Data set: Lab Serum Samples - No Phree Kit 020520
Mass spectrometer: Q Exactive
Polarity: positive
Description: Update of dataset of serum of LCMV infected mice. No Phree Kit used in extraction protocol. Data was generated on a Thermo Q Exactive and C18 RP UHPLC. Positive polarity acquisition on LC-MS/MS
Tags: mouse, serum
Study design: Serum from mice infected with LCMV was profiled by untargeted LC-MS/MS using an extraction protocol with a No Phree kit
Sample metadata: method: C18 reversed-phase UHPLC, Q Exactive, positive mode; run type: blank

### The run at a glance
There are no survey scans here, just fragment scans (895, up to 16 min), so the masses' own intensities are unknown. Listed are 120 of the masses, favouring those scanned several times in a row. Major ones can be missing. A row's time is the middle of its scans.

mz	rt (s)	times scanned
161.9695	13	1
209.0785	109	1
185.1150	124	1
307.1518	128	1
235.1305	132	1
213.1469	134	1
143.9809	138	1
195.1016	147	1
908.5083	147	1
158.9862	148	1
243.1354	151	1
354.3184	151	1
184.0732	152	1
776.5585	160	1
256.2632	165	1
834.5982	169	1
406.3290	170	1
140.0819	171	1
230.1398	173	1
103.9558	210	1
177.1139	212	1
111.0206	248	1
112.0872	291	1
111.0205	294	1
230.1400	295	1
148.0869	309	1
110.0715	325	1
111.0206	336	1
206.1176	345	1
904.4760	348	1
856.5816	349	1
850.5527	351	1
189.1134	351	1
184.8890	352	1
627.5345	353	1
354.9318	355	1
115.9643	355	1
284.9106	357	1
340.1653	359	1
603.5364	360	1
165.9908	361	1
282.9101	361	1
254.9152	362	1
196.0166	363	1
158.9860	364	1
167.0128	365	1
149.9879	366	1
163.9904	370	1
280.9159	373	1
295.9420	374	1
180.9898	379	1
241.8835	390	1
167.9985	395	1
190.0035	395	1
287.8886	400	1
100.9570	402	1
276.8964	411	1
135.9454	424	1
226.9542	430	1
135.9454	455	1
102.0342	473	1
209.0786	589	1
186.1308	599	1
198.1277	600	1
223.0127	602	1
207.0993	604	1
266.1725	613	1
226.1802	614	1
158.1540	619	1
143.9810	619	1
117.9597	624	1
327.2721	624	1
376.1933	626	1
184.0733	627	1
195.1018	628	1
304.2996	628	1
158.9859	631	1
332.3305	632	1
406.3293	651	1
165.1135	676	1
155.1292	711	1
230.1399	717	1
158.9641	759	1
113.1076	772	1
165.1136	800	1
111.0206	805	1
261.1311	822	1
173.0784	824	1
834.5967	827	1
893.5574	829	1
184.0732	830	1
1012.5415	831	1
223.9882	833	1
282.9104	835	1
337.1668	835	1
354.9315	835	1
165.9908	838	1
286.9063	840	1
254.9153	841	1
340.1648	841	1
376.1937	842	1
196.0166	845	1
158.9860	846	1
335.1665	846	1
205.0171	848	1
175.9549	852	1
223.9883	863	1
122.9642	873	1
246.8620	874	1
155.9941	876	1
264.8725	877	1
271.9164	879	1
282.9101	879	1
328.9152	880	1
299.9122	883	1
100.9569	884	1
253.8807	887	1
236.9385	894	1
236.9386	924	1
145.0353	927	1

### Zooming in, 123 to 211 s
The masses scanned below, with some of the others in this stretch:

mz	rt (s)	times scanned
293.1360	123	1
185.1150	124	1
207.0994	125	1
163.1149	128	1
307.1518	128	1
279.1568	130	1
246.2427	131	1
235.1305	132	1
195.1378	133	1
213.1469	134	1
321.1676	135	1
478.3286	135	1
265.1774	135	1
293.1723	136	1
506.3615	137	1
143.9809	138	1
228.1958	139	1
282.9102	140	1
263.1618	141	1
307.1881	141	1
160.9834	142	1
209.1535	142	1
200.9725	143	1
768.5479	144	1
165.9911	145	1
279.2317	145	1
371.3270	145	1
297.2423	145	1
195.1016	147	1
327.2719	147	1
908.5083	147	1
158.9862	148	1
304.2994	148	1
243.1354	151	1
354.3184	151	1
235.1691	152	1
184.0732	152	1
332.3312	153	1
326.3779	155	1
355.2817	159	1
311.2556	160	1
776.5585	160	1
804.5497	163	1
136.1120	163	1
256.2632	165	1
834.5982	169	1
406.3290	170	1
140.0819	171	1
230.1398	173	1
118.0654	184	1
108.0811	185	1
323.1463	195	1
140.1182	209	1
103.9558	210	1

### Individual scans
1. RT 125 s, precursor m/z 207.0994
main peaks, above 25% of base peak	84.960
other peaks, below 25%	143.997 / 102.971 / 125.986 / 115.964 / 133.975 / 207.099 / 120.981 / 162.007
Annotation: Tentative composition C10H16NaO3+. May be an in-source fragment. Some main peaks are unassigned, so the spectrum may be mixed.

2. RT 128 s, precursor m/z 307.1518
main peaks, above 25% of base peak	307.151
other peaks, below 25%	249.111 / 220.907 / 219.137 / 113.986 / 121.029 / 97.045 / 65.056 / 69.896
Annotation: Tentative composition C15H24NaO5+.

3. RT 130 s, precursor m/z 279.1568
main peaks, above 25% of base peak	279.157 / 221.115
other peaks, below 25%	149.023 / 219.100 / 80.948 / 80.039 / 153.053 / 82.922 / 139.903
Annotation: Tentative composition C14H24NaO4+. (p = 0.74).
Annotated peaks: 279.157 C14H24NaO4+ (precursor) | 221.115 C11H18NaO3+ (loss of C3H6O) | 219.100 C11H16NaO3+ (loss of C3H8O) | 153.053 C6H10NaO3+

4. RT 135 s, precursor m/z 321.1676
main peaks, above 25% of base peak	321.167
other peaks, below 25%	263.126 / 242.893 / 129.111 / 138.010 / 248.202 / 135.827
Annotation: Tentative composition C16H26NaO5+. This scan alone may not settle the call.

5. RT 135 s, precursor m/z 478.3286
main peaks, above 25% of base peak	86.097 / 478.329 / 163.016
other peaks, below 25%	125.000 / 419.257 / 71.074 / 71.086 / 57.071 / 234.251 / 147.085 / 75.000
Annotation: Ion formula C24H49NO6P+; adduct and structure open. (p = 1.00). Class: Glycerophospholipids.
Annotated peaks: 478.329 C24H49NO6P+ (precursor) | 419.257 C21H40O6P+ (loss of C3H9N) | 163.016 C5H8O4P+ | 125.000 C2H6O4P+ | 86.097 C5H12N+ | 71.086 C5H11+ | 57.071 C4H9+

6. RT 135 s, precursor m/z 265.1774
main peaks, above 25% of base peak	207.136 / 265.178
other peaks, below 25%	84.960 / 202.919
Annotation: Tentative composition C14H26NaO3+. (p = 0.71).
Annotated peaks: 265.178 C14H26NaO3+ (precursor) | 207.136 C11H20NaO2+ (loss of C3H6O)

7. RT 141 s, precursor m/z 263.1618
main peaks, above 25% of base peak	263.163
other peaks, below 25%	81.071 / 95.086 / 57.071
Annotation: Ion formula C14H24NaO3+; adduct and structure open. Another ion of the same compound would help confirm this. (p = 0.98).
Annotated peaks: 263.163 C14H24NaO3+ (precursor) | 95.086 C7H11+ | 81.071 C6H9+ | 57.071 C4H9+

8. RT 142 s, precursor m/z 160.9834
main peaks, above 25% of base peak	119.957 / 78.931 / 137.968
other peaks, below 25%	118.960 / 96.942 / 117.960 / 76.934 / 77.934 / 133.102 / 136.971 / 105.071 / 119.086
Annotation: Likely inorganic or metal-containing ion. (p = 0.80)

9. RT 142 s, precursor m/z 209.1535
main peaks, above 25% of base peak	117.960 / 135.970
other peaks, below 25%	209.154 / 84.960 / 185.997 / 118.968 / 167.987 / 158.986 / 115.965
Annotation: Tentative composition C13H21O2+. Another ion of the same compound would help confirm this. Some main peaks are unassigned, so the spectrum may be mixed.

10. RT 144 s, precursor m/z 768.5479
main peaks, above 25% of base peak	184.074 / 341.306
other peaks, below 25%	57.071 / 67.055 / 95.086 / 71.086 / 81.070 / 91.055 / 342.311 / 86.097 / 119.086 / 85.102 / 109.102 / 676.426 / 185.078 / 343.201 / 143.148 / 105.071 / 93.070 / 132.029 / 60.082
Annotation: Fragments with one fitting formula: 119.086 C9H11+, 109.102 C8H13+, 105.071 C8H9+, 95.086 C7H11+, 93.070 C7H9+, 91.055 C7H7+, 86.097 C5H12N+, 85.102 C6H13+, 81.070 C6H9+, 71.086 C5H11+. Formula: undetermined. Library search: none.

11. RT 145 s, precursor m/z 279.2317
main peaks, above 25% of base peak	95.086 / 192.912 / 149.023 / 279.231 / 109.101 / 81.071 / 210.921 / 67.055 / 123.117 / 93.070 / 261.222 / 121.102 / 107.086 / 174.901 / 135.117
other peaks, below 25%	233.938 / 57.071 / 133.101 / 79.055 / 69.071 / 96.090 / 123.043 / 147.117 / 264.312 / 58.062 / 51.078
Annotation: Ion formula C18H31O2+; adduct and structure open. (p = 1.00). Class: Fatty Acyls.
Annotated peaks: 279.231 C18H31O2+ (precursor) | 261.222 C18H29O+ (loss of H2O) | 147.117 C11H15+ | 135.117 C10H15+ | 133.101 C10H13+ | 123.117 C9H15+ | 121.102 C9H13+ | 109.101 C8H13+ | 107.086 C8H11+ | 95.086 C7H11+ | 93.070 C7H9+ | 81.071 C6H9+ | 79.055 C6H7+ | 69.071 C5H9+ | 67.055 C5H7+ | 57.071 C4H9+

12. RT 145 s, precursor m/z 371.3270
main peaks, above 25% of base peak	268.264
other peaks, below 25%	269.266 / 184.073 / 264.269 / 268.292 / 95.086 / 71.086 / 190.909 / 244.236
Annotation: Ion formula C21H43N2O3+; adduct and structure open. (p = 1.00).
Annotated peaks: 268.264 C17H34NO+ | 264.269 C18H34N+

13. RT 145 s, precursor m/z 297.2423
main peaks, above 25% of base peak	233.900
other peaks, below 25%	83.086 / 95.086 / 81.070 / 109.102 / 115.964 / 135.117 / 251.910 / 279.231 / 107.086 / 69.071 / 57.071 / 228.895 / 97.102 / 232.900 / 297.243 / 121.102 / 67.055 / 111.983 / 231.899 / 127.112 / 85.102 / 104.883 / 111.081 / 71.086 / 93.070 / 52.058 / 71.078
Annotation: Ion formula C18H33O3+; adduct and structure open.

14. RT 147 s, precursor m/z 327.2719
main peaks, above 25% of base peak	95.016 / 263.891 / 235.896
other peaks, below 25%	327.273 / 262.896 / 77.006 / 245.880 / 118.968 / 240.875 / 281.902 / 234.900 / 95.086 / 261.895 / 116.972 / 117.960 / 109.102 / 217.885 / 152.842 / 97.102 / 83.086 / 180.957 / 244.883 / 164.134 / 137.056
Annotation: Fragments with one fitting formula: 109.102 C8H13+, 95.086 C7H11+. Formula: undetermined. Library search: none.

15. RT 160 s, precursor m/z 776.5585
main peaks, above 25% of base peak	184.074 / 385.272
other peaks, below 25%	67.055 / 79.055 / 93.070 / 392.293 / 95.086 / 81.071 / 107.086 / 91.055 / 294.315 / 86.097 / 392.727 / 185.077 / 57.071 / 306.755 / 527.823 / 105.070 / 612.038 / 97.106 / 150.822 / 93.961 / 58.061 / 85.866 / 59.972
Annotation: Ion formula C45H79NO7P+; adduct and structure open. (p = 0.93). Class: Glycerophospholipids.
Annotated peaks: 392.293 C20H43NO4P+ | 385.272 C18H42O6P+ | 184.074 C5H15NO4P+ | 107.086 C8H11+ | 105.070 C8H9+ | 95.086 C7H11+ | 93.070 C7H9+ | 91.055 C7H7+ | 86.097 C5H12N+ | 81.071 C6H9+ | 79.055 C6H7+ | 67.055 C5H7+ | 57.071 C4H9+

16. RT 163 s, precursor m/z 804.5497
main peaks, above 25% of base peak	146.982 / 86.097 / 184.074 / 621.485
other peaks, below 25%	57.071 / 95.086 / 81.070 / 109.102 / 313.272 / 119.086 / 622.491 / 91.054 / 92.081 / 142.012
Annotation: Likely formula C44H80NO8P ([M+Na]+, ion C44H80NNaO8P+). (p = 0.74). Class: Glycerophospholipids.
Annotated peaks: 146.982 C2H5NaO4P+ | 142.012 C3H5NNaO4+ | 119.086 C9H11+ | 109.102 C8H13+ | 95.086 C7H11+ | 91.054 C7H7+ | 86.097 C5H12N+ | 81.070 C6H9+ | 57.071 C4H9+

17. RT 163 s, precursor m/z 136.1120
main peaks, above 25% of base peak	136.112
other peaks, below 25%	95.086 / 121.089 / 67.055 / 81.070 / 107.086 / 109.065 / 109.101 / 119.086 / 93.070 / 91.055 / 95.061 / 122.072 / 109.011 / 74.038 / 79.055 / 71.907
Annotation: Ion formula C9H14N+; adduct and structure open. (p = 1.00).
Annotated peaks: 136.112 C9H14N+ (precursor) | 121.089 C8H11N+• | 119.086 C9H11+ (loss of NH3) | 109.101 C8H13+ (loss of HCN) | 107.086 C8H11+ (loss of CH3N) | 95.086 C7H11+ (loss of C2H3N) | 93.070 C7H9+ (loss of C2H5N) | 91.055 C7H7+ (loss of C2H7N) | 81.070 C6H9+ (loss of C3H5N) | 79.055 C6H7+ (loss of C3H7N) | 67.055 C5H7+ (loss of C4H7N)

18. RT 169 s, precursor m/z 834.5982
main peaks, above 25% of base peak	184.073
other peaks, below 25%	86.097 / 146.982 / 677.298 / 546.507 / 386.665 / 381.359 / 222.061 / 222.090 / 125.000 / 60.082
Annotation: [M+H]+ of PC 40:6, C48H84NO8P. (p = 0.94).
Annotated peaks: 222.090 C8H17NO4P+ | 184.073 C5H15NO4P+ | 125.000 C2H6O4P+ | 86.097 C5H12N+ | 60.082 C3H10N+

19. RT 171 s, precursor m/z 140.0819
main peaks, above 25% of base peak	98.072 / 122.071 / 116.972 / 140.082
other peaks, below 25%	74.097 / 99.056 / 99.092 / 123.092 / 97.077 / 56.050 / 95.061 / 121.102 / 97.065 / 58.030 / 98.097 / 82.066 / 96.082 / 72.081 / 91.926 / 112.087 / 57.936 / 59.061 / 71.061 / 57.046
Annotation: Likely formula C6H9N3O ([M+H]+, ion C6H10N3O+). (p = 0.96). Class: Organonitrogen compounds.
Annotated peaks: 140.082 C6H10N3O+ (precursor) | 122.071 C6H8N3+ (loss of H2O) | 112.087 C5H10N3+ (loss of CO) | 99.056 C4H7N2O+ (loss of C2H3N) | 98.072 C4H8N3+ (loss of C2H2O) | 97.077 C5H9N2+ (loss of HNCO) | 95.061 C5H7N2+ (loss of CH3NO) | 82.066 C5H8N+ (loss of CH2N2O) | 72.081 C4H10N+ (loss of C2N2O) | 71.061 C3H7N2+ (loss of C3H3NO) | 59.061 C2H7N2+ (loss of C4H3NO) | 58.030 C2H4NO+ (loss of C4H6N2) | 57.046 C2H5N2+ (loss of C4H5NO) | 56.050 C3H6N+ (loss of C3H4N2O)

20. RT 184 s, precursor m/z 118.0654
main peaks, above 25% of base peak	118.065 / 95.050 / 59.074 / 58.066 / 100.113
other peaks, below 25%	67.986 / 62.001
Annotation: Ion formula C8H8N+; adduct and structure open.

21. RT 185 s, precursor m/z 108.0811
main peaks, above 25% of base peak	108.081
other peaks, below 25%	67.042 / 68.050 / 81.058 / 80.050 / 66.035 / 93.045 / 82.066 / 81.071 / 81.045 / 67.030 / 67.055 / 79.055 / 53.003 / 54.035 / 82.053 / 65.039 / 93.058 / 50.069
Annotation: Ion formula C7H10N+; adduct and structure open. (p = 0.99).
Annotated peaks: 108.081 C7H10N+ (precursor) | 82.066 C5H8N+ (loss of C2H2) | 81.071 C6H9+ (loss of HCN) | 80.050 C5H6N+ (loss of C2H4) | 79.055 C6H7+ (loss of CH3N) | 68.050 C4H6N+ (loss of C3H4) | 67.055 C5H7+ (loss of C2H3N) | 66.035 C4H4N+ (loss of C3H6) | 65.039 C5H5+ (loss of C2H5N) | 54.035 C3H4N+ (loss of C4H6)

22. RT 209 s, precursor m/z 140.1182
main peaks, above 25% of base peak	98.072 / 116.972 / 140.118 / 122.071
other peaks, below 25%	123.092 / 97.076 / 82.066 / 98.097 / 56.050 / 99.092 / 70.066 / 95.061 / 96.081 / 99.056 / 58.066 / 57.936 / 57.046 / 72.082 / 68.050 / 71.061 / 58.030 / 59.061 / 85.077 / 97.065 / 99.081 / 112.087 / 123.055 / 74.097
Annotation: Ion formula C7H14N3+; adduct and structure open. (p = 0.99).
Annotated peaks: 140.118 C7H14N3+ (precursor) | 123.092 C7H11N2+ (loss of NH3) | 112.087 C5H10N3+ (loss of C2H4) | 99.092 C5H11N2+ (loss of C2H3N) | 98.097 C6H12N+ (loss of CH2N2) | 98.072 C4H8N3+ (loss of C3H6) | 97.076 C5H9N2+ (loss of C2H5N) | 96.081 C6H10N+ (loss of CH4N2) | 95.061 C5H7N2+ (loss of C2H7N) | 85.077 C4H9N2+ (loss of C3H5N) | 82.066 C5H8N+ (loss of C2H6N2) | 74.097 C4H12N+ (loss of C3H2N2) | 72.082 C4H10N+ (loss of C3H4N2) | 71.061 C3H7N2+ (loss of C4H7N) | 70.066 C4H8N+ (loss of C3H6N2) | 68.050 C4H6N+ (loss of C3H8N2) | 59.061 C2H7N2+ (loss of C5H7N) | 58.066 C3H8N+ (loss of C4H6N2) | 57.046 C2H5N2+ (loss of C5H9N) | 56.050 C3H6N+ (loss of C4H8N2)

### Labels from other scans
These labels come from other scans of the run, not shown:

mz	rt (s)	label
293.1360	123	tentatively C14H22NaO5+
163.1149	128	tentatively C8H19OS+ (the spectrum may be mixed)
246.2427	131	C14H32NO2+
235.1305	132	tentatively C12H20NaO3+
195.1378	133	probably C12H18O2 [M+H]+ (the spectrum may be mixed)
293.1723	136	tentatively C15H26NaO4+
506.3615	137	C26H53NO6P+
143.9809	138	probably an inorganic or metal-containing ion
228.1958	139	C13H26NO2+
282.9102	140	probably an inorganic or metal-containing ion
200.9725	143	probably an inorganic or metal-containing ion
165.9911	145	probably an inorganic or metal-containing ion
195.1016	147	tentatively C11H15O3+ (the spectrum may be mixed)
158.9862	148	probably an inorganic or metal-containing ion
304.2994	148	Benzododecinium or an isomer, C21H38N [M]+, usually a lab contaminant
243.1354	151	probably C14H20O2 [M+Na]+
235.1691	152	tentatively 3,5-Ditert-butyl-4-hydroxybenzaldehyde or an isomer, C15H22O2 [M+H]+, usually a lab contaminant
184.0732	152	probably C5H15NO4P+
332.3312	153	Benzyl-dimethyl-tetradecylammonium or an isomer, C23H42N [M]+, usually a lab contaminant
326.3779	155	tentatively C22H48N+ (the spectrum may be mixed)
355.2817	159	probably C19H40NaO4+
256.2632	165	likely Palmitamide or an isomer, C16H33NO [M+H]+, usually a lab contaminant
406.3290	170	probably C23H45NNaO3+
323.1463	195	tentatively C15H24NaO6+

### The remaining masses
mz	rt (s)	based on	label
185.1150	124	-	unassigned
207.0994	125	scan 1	tentatively C10H16NaO3+ (the spectrum may be mixed)
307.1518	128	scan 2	tentatively C15H24NaO5+
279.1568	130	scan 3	tentatively C14H24NaO4+
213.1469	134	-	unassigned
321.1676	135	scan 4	tentatively C16H26NaO5+
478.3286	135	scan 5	C24H49NO6P+
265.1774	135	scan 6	tentatively C14H26NaO3+
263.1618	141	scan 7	probably C14H24NaO3+
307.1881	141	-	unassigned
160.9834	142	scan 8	probably an inorganic or metal-containing ion
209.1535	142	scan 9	tentatively C13H21O2+ (the spectrum may be mixed)
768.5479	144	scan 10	unassigned
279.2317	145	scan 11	C18H31O2+
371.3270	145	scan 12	C21H43N2O3+
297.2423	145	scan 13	probably C18H33O3+
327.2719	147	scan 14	unassigned
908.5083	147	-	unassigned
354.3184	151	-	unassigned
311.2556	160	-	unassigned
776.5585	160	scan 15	C45H79NO7P+
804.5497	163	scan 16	probably C44H80NO8P [M+Na]+
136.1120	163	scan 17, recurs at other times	C9H14N+ (perhaps background, or a peak's tail)
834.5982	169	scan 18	PC 40:6, C48H84NO8P [M+H]+
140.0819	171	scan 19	probably C6H9N3O [M+H]+
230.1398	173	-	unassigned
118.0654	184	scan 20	probably C8H8N+
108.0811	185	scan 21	C7H10N+
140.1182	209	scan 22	C7H14N3+
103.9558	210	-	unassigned